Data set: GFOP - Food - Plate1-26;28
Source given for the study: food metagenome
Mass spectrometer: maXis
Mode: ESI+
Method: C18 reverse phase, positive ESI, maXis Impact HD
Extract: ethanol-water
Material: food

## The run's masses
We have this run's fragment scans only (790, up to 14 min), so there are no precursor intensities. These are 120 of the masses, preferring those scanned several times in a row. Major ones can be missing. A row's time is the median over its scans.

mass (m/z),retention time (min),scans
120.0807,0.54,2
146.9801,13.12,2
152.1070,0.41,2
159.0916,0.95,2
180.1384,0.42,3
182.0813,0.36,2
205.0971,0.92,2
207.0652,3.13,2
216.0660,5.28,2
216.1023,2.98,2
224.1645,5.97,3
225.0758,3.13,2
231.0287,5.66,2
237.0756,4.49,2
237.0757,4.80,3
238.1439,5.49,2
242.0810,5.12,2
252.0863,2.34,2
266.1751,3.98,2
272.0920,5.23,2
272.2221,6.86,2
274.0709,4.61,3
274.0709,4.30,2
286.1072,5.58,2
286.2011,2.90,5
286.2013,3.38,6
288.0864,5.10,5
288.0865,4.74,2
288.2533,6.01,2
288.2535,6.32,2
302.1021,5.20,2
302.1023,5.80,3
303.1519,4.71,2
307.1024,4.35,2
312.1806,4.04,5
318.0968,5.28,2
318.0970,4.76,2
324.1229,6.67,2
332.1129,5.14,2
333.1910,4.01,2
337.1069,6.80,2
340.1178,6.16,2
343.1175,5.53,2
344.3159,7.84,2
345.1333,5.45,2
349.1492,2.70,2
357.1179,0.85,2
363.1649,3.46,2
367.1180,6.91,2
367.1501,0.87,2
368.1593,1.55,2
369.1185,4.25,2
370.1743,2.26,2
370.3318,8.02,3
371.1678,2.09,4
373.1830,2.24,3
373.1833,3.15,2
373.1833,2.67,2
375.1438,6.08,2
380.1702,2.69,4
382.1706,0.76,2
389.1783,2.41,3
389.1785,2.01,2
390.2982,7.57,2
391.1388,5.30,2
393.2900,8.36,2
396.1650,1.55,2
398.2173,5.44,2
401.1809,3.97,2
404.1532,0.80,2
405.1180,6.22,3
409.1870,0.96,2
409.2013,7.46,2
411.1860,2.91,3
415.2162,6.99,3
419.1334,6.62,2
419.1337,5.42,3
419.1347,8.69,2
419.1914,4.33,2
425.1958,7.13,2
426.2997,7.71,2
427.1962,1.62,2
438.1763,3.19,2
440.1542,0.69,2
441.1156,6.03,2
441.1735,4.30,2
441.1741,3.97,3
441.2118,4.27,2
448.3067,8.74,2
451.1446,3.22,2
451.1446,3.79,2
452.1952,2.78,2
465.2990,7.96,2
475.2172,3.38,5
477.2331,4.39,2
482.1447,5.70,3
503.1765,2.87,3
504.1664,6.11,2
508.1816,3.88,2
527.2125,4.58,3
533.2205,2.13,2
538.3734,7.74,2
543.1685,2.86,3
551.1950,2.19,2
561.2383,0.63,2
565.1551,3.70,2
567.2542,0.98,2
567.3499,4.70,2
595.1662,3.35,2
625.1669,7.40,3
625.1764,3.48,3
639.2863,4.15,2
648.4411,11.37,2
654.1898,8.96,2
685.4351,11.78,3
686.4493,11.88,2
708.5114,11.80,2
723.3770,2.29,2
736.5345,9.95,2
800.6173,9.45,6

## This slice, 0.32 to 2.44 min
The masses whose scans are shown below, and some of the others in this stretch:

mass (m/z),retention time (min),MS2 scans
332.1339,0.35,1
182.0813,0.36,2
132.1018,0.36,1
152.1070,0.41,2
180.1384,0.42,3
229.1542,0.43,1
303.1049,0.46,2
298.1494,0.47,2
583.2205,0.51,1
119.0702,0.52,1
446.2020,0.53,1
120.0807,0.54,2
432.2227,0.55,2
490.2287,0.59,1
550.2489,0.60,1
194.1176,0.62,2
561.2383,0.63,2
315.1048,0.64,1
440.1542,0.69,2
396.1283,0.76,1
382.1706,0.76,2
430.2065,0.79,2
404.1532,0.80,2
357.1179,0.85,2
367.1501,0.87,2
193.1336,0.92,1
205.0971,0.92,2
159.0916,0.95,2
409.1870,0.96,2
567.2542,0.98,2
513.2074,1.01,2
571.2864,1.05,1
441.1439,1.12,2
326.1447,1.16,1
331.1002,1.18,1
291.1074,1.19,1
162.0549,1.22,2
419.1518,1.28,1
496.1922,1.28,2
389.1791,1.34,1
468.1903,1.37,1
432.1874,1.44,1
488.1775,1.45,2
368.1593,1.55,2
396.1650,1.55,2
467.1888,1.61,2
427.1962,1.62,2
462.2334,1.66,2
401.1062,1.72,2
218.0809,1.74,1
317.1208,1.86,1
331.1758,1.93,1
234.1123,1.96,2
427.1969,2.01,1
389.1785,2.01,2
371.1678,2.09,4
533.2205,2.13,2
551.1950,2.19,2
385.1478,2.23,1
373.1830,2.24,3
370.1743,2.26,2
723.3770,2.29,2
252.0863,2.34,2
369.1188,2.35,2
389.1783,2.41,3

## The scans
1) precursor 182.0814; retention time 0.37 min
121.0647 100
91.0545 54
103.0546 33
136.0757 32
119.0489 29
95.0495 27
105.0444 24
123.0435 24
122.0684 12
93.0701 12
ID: Neutral losses: CH2O2 to 136.0757. Likely Tyrosine, NC(Cc1ccc(O)cc1)C(=O)O (C9H11NO3, [M+H]+). This scan alone may not settle the call. Estimated probability 0.85.
Structure candidates for C9H11NO3 [M+H]+, most likely first:
- Tyrosine, NC(Cc1ccc(O)cc1)C(=O)O: 85%
- other: 15%

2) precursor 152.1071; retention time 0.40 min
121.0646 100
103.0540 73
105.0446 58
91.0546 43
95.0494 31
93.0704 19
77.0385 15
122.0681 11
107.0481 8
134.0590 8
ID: The precursor loses CH5N (methylamine) to 121.0646. Level 2: N-Methyltyramine | C9H13NO | [M+H]+ | CNCCc1ccc(O)cc1

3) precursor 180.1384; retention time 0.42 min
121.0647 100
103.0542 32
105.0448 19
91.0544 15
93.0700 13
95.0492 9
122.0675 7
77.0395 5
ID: Neutral losses: C3H9N to 121.0647. Assigned ions: 121.0647 C8H9O+, 103.0542 C8H7+, 95.0492 C6H7O+, 93.0700 C7H9+, 91.0544 C7H7+, 77.0395 C6H5+. Likely Candicine, C[N+](C)(C)CCc1ccc(O)cc1 (C11H18NO, [M]+). Estimated probability 0.82.
Structure candidates for C11H18NO [M]+, most likely first:
- Candicine, C[N+](C)(C)CCc1ccc(O)cc1: 82%
- other: 18%

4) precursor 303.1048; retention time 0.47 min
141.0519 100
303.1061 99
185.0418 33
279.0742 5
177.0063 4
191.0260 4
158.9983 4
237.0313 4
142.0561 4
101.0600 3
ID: C11H20NaO8+; most likely C11H20O8 as [M+Na]+. No structure assigned. Another ion of the same compound would help confirm this. Estimated probability 0.92.

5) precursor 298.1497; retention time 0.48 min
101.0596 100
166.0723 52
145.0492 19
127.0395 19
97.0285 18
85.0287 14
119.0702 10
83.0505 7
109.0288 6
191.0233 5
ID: Appears at about the same time as scan 4, and the two masses fit one molecule, C11H20O8, as [M+Na]+ there and [M+NH4]+ here. The ion is then C11H24NO8+.

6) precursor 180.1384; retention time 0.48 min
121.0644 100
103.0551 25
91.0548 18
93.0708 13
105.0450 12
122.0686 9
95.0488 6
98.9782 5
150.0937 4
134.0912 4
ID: Neutral losses: C3H9N to 121.0644. Tentatively Candicine, C[N+](C)(C)CCc1ccc(O)cc1 (C11H18NO, [M]+). This spectrum alone may not be enough to confirm it. Estimated probability 0.56.
Structure candidates for C11H18NO [M]+, most likely first:
- Candicine, C[N+](C)(C)CCc1ccc(O)cc1: 56%
- other: 44%

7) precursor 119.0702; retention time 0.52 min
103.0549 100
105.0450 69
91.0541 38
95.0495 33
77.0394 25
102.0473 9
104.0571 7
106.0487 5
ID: Ion formula probably C5H11O3+. Much of the strong signal is not assigned to this ion.

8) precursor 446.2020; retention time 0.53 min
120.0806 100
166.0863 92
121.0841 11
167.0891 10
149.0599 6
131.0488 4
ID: By mass alone: 166.0863 C9H12NO2+, 120.0806 C8H10N+. Commonly read as 120.0806 (phenylalanine immonium), though other structures fit.

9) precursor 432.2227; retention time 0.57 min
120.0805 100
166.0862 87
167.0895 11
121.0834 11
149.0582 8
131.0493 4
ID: By mass alone: 166.0862 C9H12NO2+, 120.0805 C8H10N+. Commonly read as 120.0805 (phenylalanine immonium), though other structures fit.

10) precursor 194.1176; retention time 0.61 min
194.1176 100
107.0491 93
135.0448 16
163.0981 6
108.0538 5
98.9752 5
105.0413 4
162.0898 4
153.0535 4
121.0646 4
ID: Neutral losses: C3H9N to 135.0448. Ion formula C11H16NO2+; adduct and structure open. This scan alone may not settle the call. Estimated probability 0.98.
Structure candidates, most likely first:
- (4-carboxyphenyl)methyl-trimethylazanium, C[N+](C)(C)Cc1ccc(C(=O)O)cc1 as [M]+: 13%
- 2-phenyl-2-(trimethylazaniumyl)acetate, C[N+](C)(C)C(C(=O)[O-])c1ccccc1 as [M+H]+: 3%
- C[N+](C)(C)CC(=O)c1ccc(O)cc1 as [M]+ (in silico): 3%
- other: 81%

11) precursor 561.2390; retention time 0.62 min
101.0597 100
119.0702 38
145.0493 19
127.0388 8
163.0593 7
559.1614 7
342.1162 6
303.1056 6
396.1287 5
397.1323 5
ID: By mass alone: 145.0493 C6H9O4+, 127.0388 C6H7O3+, 119.0702 C5H11O3+, 101.0597 C5H9O2+.

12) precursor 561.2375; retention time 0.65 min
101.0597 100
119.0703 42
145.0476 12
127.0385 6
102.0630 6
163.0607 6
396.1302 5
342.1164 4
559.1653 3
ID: By mass alone: 127.0385 C6H7O3+, 119.0703 C5H11O3+, 101.0597 C5H9O2+.

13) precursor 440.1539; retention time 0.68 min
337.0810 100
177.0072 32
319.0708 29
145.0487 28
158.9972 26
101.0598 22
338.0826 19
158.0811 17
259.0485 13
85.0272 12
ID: By mass alone: 158.0811 C7H12NO3+, 101.0598 C5H9O2+.

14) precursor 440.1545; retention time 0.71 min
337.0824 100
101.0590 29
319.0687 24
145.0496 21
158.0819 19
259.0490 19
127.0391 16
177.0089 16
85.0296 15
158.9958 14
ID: By mass alone: 145.0496 C6H9O4+, 127.0391 C6H7O3+.

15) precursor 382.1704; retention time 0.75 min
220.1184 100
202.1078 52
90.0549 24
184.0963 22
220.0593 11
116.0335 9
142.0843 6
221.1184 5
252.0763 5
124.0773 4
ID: Neutral losses: C6H10O5 to 220.1184, C6H12O6 to 202.1078. Tentatively CC(C)(COC1OC(CO)C(O)C(O)C1O)C(O)C(=O)NCCC(=O)O or a related isomer (C15H27NO10, [M+H]+). Estimated probability 0.55.
Structure candidates for C15H27NO10 [M+H]+, most likely first:
- CC(C)(COC1OC(CO)C(O)C(O)C1O)C(O)C(=O)NCCC(=O)O: 24%
- other: 76%

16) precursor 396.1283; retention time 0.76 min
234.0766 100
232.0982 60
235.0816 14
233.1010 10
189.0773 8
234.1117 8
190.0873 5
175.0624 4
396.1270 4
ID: Assigned product ions: 234.1117 C13H16NO3+, 234.0766 C12H12NO4+. C18H22NO9+; most likely C18H21NO9 as [M+H]+. No structure assigned. Estimated probability 0.93.

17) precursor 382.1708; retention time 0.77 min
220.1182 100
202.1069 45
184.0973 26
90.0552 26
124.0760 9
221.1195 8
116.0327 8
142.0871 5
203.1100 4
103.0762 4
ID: Neutral losses: C6H10O5 to 220.1182, C6H12O6 to 202.1069. Fragment formulas: 220.1182 C9H18NO5+, 202.1069 C9H16NO4+. Tentatively CC(C)(COC1OC(CO)C(O)C(O)C1O)C(O)C(=O)NCCC(=O)O or a related isomer (C15H27NO10, [M+H]+). Estimated probability 0.56.
Structure candidates for C15H27NO10 [M+H]+, most likely first:
- CC(C)(COC1OC(CO)C(O)C(O)C1O)C(O)C(=O)NCCC(=O)O: 24%
- other: 76%

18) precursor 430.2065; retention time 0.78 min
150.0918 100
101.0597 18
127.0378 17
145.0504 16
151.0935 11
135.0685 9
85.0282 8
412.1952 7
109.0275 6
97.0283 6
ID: By mass alone: 150.0918 C9H12NO+, 145.0504 C7H5N4+, 101.0597 C5H9O2+, 97.0283 C5H5O2+, 85.0282 C4H5O2+.

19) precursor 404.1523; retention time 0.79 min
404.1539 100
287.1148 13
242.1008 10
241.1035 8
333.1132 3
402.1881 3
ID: Comes out with scan 15, and together they fit one molecule, C15H27NO10, as [M+H]+ there and [M+Na]+ here. The ion is then C15H27NNaO10+.

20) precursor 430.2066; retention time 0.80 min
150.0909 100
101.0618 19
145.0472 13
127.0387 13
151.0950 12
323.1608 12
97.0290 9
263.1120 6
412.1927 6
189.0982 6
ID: By mass alone: 150.0909 C9H12NO+, 127.0387 C6H7O3+.

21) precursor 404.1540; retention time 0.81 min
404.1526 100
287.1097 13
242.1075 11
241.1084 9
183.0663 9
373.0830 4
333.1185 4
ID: Appears at about the same time as scan 15, and the two masses fit one molecule, C15H27NO10, as [M+H]+ there and [M+Na]+ here. So this ion is probably C15H27NNaO10+.

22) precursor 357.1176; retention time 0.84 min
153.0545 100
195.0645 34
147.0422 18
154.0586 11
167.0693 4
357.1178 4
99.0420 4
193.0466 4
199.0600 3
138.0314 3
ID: Peaks explained: 195.0645 C10H11O4+, 167.0693 C9H11O3+, 153.0545 C8H9O3+. Ion formula C16H21O9+; adduct and structure open. Estimated probability 0.93.

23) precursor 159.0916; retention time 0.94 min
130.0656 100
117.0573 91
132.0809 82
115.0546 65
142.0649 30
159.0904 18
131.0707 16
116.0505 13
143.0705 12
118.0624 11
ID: Peaks explained: 132.0809 C9H10N+, 130.0656 C9H8N+, 115.0546 C9H7+. Ion formula C10H11N2+; adduct and structure open. Estimated probability 1.00.

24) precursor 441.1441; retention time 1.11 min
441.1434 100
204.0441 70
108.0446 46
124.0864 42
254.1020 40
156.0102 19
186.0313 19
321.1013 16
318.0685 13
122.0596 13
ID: Assigned ions: 254.1020 C12H16NO5+, 124.0864 C6H10N3+, 108.0446 C6H6NO+. Likely Cc1cc(C)nc(NS(=O)(=O)c2ccc(NC3OC(CO)C(O)C(O)C3O)cc2)n1 (C18H24N4O7S, [M+H]+). Estimated probability 0.76.
Structure candidates for C18H24N4O7S [M+H]+, most likely first:
- Cc1cc(C)nc(NS(=O)(=O)c2ccc(NC3OC(CO)C(O)C(O)C3O)cc2)n1: 76%
- other: 24%

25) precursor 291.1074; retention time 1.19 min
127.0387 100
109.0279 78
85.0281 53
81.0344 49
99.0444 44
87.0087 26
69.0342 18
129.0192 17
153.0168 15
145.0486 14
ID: Assigned ions: 127.0387 C6H7O3+, 109.0279 C6H5O2+, 85.0281 C4H5O2+. Ion formula C12H19O8+; adduct and structure open. Estimated probability 1.00. Likely class: Organooxygen compounds.
Structure candidates for C12H20O9 [M+H-H2O]+, most likely first:
- CC(C)OC1OC(COC(=O)CC(=O)O)C(O)C(O)C1O (in silico): 18%
- other: 82%

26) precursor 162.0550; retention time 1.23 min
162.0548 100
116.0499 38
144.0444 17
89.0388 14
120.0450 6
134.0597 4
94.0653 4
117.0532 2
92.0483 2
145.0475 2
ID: Assigned ions: 144.0444 C9H6NO+, 134.0597 C8H8NO+, 120.0450 C7H6NO+, 116.0499 C8H6N+, 89.0388 C7H5+. C9H8NO2+; most likely C9H7NO2 as [M+H]+. No structure assigned. Estimated probability 0.99. Likely class: Quinolines and derivatives.

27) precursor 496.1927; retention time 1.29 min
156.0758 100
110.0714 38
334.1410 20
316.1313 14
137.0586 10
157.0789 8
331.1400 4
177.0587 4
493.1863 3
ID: Fragments: 156.0758 C6H10N3O2+, 110.0714 C5H8N3+. C22H30N3O10+; most likely C22H29N3O10 as [M+H]+. No structure assigned. Estimated probability 0.98.
Structure candidates for C22H29N3O10 [M+H]+, most likely first:
- COc1ccc(CCC(=O)NC(Cc2cnc[nH]2)C(=O)O)c(OC2OC(CO)C(O)C(O)C2O)c1 (in silico): 13%
- COc1cc(CCC(=O)NC(Cc2cnc[nH]2)C(=O)O)ccc1OC1OC(CO)C(O)C(O)C1O (in silico): 6%
- other: 81%

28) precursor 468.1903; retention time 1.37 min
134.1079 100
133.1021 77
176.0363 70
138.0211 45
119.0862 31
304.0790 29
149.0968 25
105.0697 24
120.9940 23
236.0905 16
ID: By mass alone: 105.0697 C8H9+.

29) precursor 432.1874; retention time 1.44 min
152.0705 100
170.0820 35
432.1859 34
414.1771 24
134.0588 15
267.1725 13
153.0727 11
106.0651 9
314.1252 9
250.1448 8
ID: Peaks explained: 170.0820 C8H12NO3+, 152.0705 C8H10NO2+, 106.0651 C7H8N+. C19H30NO10+; most likely C19H29NO10 as [M+H]+. No structure assigned. Estimated probability 0.91.

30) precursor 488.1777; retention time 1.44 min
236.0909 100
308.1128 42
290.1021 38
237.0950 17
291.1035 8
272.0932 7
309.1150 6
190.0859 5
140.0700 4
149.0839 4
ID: Fragment formulas: 308.1128 C15H18NO6+, 236.0909 C12H14NO4+. C21H30NO12+; most likely C21H29NO12 as [M+H]+. No structure assigned. Estimated probability 0.85.

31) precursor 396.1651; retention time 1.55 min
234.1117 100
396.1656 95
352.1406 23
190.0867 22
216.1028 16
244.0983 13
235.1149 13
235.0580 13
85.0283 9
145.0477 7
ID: Neutral losses: C6H10O5 to 234.1117. Fragments: 234.1117 C13H16NO3+, 190.0867 C11H12NO2+. C19H26NO8+; most likely C19H25NO8 as [M+H]+. No structure assigned. Estimated probability 0.86.

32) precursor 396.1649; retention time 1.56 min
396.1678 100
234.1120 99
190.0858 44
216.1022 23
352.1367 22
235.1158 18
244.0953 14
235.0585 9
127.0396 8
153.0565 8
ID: Neutral losses: C6H10O5 to 234.1120, C6H12O6 to 216.1022.

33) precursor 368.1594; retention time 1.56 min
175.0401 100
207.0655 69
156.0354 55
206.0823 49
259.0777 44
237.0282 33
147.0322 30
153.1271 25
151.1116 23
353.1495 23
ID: By mass alone: 153.1271 C10H17O+, 151.1116 C10H15O+.

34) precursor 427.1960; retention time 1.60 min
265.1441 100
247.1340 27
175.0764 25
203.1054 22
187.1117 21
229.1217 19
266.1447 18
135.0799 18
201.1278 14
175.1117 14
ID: Assigned ions: 265.1441 C15H21O4+, 229.1217 C15H17O2+, 187.1117 C13H15O+, 135.0799 C9H11O+. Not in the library, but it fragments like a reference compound (CC1=C2CC(O)(C(C)(C)O)C(OC3OC(CO)C(O)C(O)C3O)CC(C)C2CC1=O) offset by -4.0313 = -H4. Ion C21H31O9+, neutral C21H30O9. Treat the relationship as a lead only.

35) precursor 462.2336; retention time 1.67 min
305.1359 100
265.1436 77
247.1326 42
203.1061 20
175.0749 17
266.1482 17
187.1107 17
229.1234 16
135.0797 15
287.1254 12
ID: Peaks explained: 265.1436 C15H21O4+, 247.1326 C15H19O3+, 203.1061 C13H15O2+, 187.1107 C13H15O+, 175.0749 C11H11O2+, 135.0797 C9H11O+. C21H36NO10+; most likely C21H32O10 as [M+NH4]+. No structure assigned. Estimated probability 0.95.
Structure candidates for C21H32O10 [M+NH4]+, most likely first:
- dihydrophaseic acid 4-O-glucoside, CC(C=CC1(O)C2(C)COC1(C)CC(OC1OC(CO)C(O)C(O)C1O)C2)=CC(=O)O: 19%
- other: 81%

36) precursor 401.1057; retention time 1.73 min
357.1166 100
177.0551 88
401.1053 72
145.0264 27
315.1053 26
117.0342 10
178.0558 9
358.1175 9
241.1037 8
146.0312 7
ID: Neutral losses: CO2 to 357.1166, C3H2O3 to 315.1053.

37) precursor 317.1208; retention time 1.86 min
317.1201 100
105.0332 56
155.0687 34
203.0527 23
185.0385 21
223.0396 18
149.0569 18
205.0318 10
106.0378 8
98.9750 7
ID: Neutral losses: C6H10O5 to 155.0687. Ion formula probably C12H22NaO8+. This spectrum alone may not be enough to confirm it. Estimated probability 0.79.

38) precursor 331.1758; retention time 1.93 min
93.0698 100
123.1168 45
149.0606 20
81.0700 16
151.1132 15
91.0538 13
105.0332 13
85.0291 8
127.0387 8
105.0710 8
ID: Neutral losses: C6H12O6 to 151.1132. Assigned product ions: 149.0606 C9H9O2+, 123.1168 C9H15+, 105.0332 C7H5O+, 93.0698 C7H9+, 91.0538 C7H7+, 81.0700 C6H9+. Ion formula probably C16H27O7+. Estimated probability 0.76.

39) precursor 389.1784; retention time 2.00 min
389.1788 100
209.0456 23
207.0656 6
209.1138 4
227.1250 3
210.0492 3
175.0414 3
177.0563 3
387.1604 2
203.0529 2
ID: Neutral losses: C6H10O5 to 227.1250, C6H12O6 to 209.1138.

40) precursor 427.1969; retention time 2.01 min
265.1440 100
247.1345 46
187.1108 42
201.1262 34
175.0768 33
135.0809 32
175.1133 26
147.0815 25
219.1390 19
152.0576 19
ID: Neutral losses: C6H10O5 to 265.1440, C6H12O6 to 247.1345. C21H31O9+; most likely C21H30O9 as [M+H]+. No structure assigned. This scan alone may not settle the call. Estimated probability 0.76.

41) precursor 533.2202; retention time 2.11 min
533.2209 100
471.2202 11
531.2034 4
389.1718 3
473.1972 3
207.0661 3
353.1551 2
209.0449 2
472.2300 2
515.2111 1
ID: C22H38NaO13+; most likely C22H38O13 as [M+Na]+. No structure assigned.

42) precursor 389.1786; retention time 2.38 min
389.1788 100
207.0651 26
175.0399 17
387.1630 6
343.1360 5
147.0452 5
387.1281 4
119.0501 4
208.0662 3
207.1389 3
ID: Neutral losses: C2H6O to 343.1360.

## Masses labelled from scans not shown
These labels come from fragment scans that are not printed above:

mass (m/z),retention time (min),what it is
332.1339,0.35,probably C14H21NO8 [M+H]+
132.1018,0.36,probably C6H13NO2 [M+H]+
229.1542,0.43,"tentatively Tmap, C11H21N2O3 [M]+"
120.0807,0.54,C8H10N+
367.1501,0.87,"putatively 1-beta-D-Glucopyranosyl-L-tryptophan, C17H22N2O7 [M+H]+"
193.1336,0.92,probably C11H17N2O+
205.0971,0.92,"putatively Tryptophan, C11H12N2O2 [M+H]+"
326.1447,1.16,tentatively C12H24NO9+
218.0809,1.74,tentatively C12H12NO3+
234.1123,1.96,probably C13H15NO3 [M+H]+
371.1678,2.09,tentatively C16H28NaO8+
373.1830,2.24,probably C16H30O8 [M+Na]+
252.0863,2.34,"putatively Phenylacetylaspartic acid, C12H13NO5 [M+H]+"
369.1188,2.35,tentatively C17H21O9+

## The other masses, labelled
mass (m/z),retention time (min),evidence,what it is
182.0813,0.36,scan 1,"likely Tyrosine, C9H11NO3 [M+H]+"
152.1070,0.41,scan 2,"putatively N-Methyltyramine, C9H13NO [M+H]+"
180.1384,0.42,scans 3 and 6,"likely Candicine, C11H18NO [M]+"
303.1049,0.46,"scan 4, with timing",probably [M+Na]+ of the molecule that gives 298.1494 (C11H20O8)
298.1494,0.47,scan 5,probably C11H20O8 [M+NH4]+
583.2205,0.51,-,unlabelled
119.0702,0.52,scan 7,tentatively C5H11O3+ (the spectrum may be mixed)
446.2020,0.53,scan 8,unlabelled
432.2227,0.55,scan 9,unlabelled
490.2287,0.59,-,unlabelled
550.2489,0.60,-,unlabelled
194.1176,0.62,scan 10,probably C11H16NO2+
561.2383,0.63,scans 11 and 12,unlabelled
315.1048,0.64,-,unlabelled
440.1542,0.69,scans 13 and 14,unlabelled
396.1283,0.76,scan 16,probably C18H21NO9 [M+H]+
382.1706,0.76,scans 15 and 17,"tentatively CC(C)(COC1OC(CO)C(O)C(O)C1O)C(O)C(=O)NCCC(=O)O or an isomer, C15H27NO10 [M+H]+"
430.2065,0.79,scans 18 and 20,unlabelled
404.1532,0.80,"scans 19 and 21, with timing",probably [M+Na]+ of the molecule that gives 382.1706 (C15H27NO10)
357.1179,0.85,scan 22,C16H21O9+
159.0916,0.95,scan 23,C10H11N2+
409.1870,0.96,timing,probably [2M+H]+ of the molecule that gives 205.0971 (putatively Tryptophan)
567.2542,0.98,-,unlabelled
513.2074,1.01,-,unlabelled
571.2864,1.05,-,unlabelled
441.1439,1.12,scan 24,"likely Cc1cc(C)nc(NS(=O)(=O)c2ccc(NC3OC(CO)C(O)C(O)C3O)cc2)n1, C18H24N4O7S [M+H]+"
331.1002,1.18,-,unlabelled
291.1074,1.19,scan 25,C12H19O8+
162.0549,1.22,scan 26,probably C9H7NO2 [M+H]+
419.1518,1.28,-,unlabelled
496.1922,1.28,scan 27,probably C22H29N3O10 [M+H]+
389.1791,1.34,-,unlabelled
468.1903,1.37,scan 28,unlabelled
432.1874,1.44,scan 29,probably C19H29NO10 [M+H]+
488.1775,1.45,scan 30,probably C21H29NO12 [M+H]+
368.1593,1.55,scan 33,unlabelled
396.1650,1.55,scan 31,probably C19H25NO8 [M+H]+
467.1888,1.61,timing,probably [M+Na]+ of the molecule that gives 462.2334 (C21H32O10)
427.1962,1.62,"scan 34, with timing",probably [M+H-H2O]+ of the molecule that gives 462.2334 (C21H32O10)
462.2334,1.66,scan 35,probably C21H32O10 [M+NH4]+
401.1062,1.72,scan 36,unlabelled
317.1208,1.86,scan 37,tentatively C12H22NaO8+
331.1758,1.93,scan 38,tentatively C16H27O7+
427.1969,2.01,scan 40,probably C21H30O9 [M+H]+
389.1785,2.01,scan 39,unlabelled
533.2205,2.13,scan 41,probably C22H38O13 [M+Na]+
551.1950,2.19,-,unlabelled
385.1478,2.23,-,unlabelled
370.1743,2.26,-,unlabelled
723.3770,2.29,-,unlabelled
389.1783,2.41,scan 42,unlabelled

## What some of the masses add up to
- At 0.47 min, 2 masses probably come from one molecule, C11H20O8: 298.1494 [M+NH4]+ and 303.1049 [M+Na]+.
- At 0.76 min, 2 masses probably come from one molecule, tentatively CC(C)(COC1OC(CO)C(O)C(O)C1O)C(O)C(=O)NCCC(=O)O or an isomer (C15H27NO10): 382.1706 [M+H]+ and 404.1532 [M+Na]+.
- At 0.92 min, 2 masses probably come from one molecule, putatively Tryptophan (C11H12N2O2): 205.0971 [M+H]+ and 409.1870 [2M+H]+.
- At 1.66 min, 3 masses probably come from one molecule, C21H32O10: 462.2334 [M+NH4]+, 467.1888 [M+Na]+ and 427.1962 [M+H-H2O]+.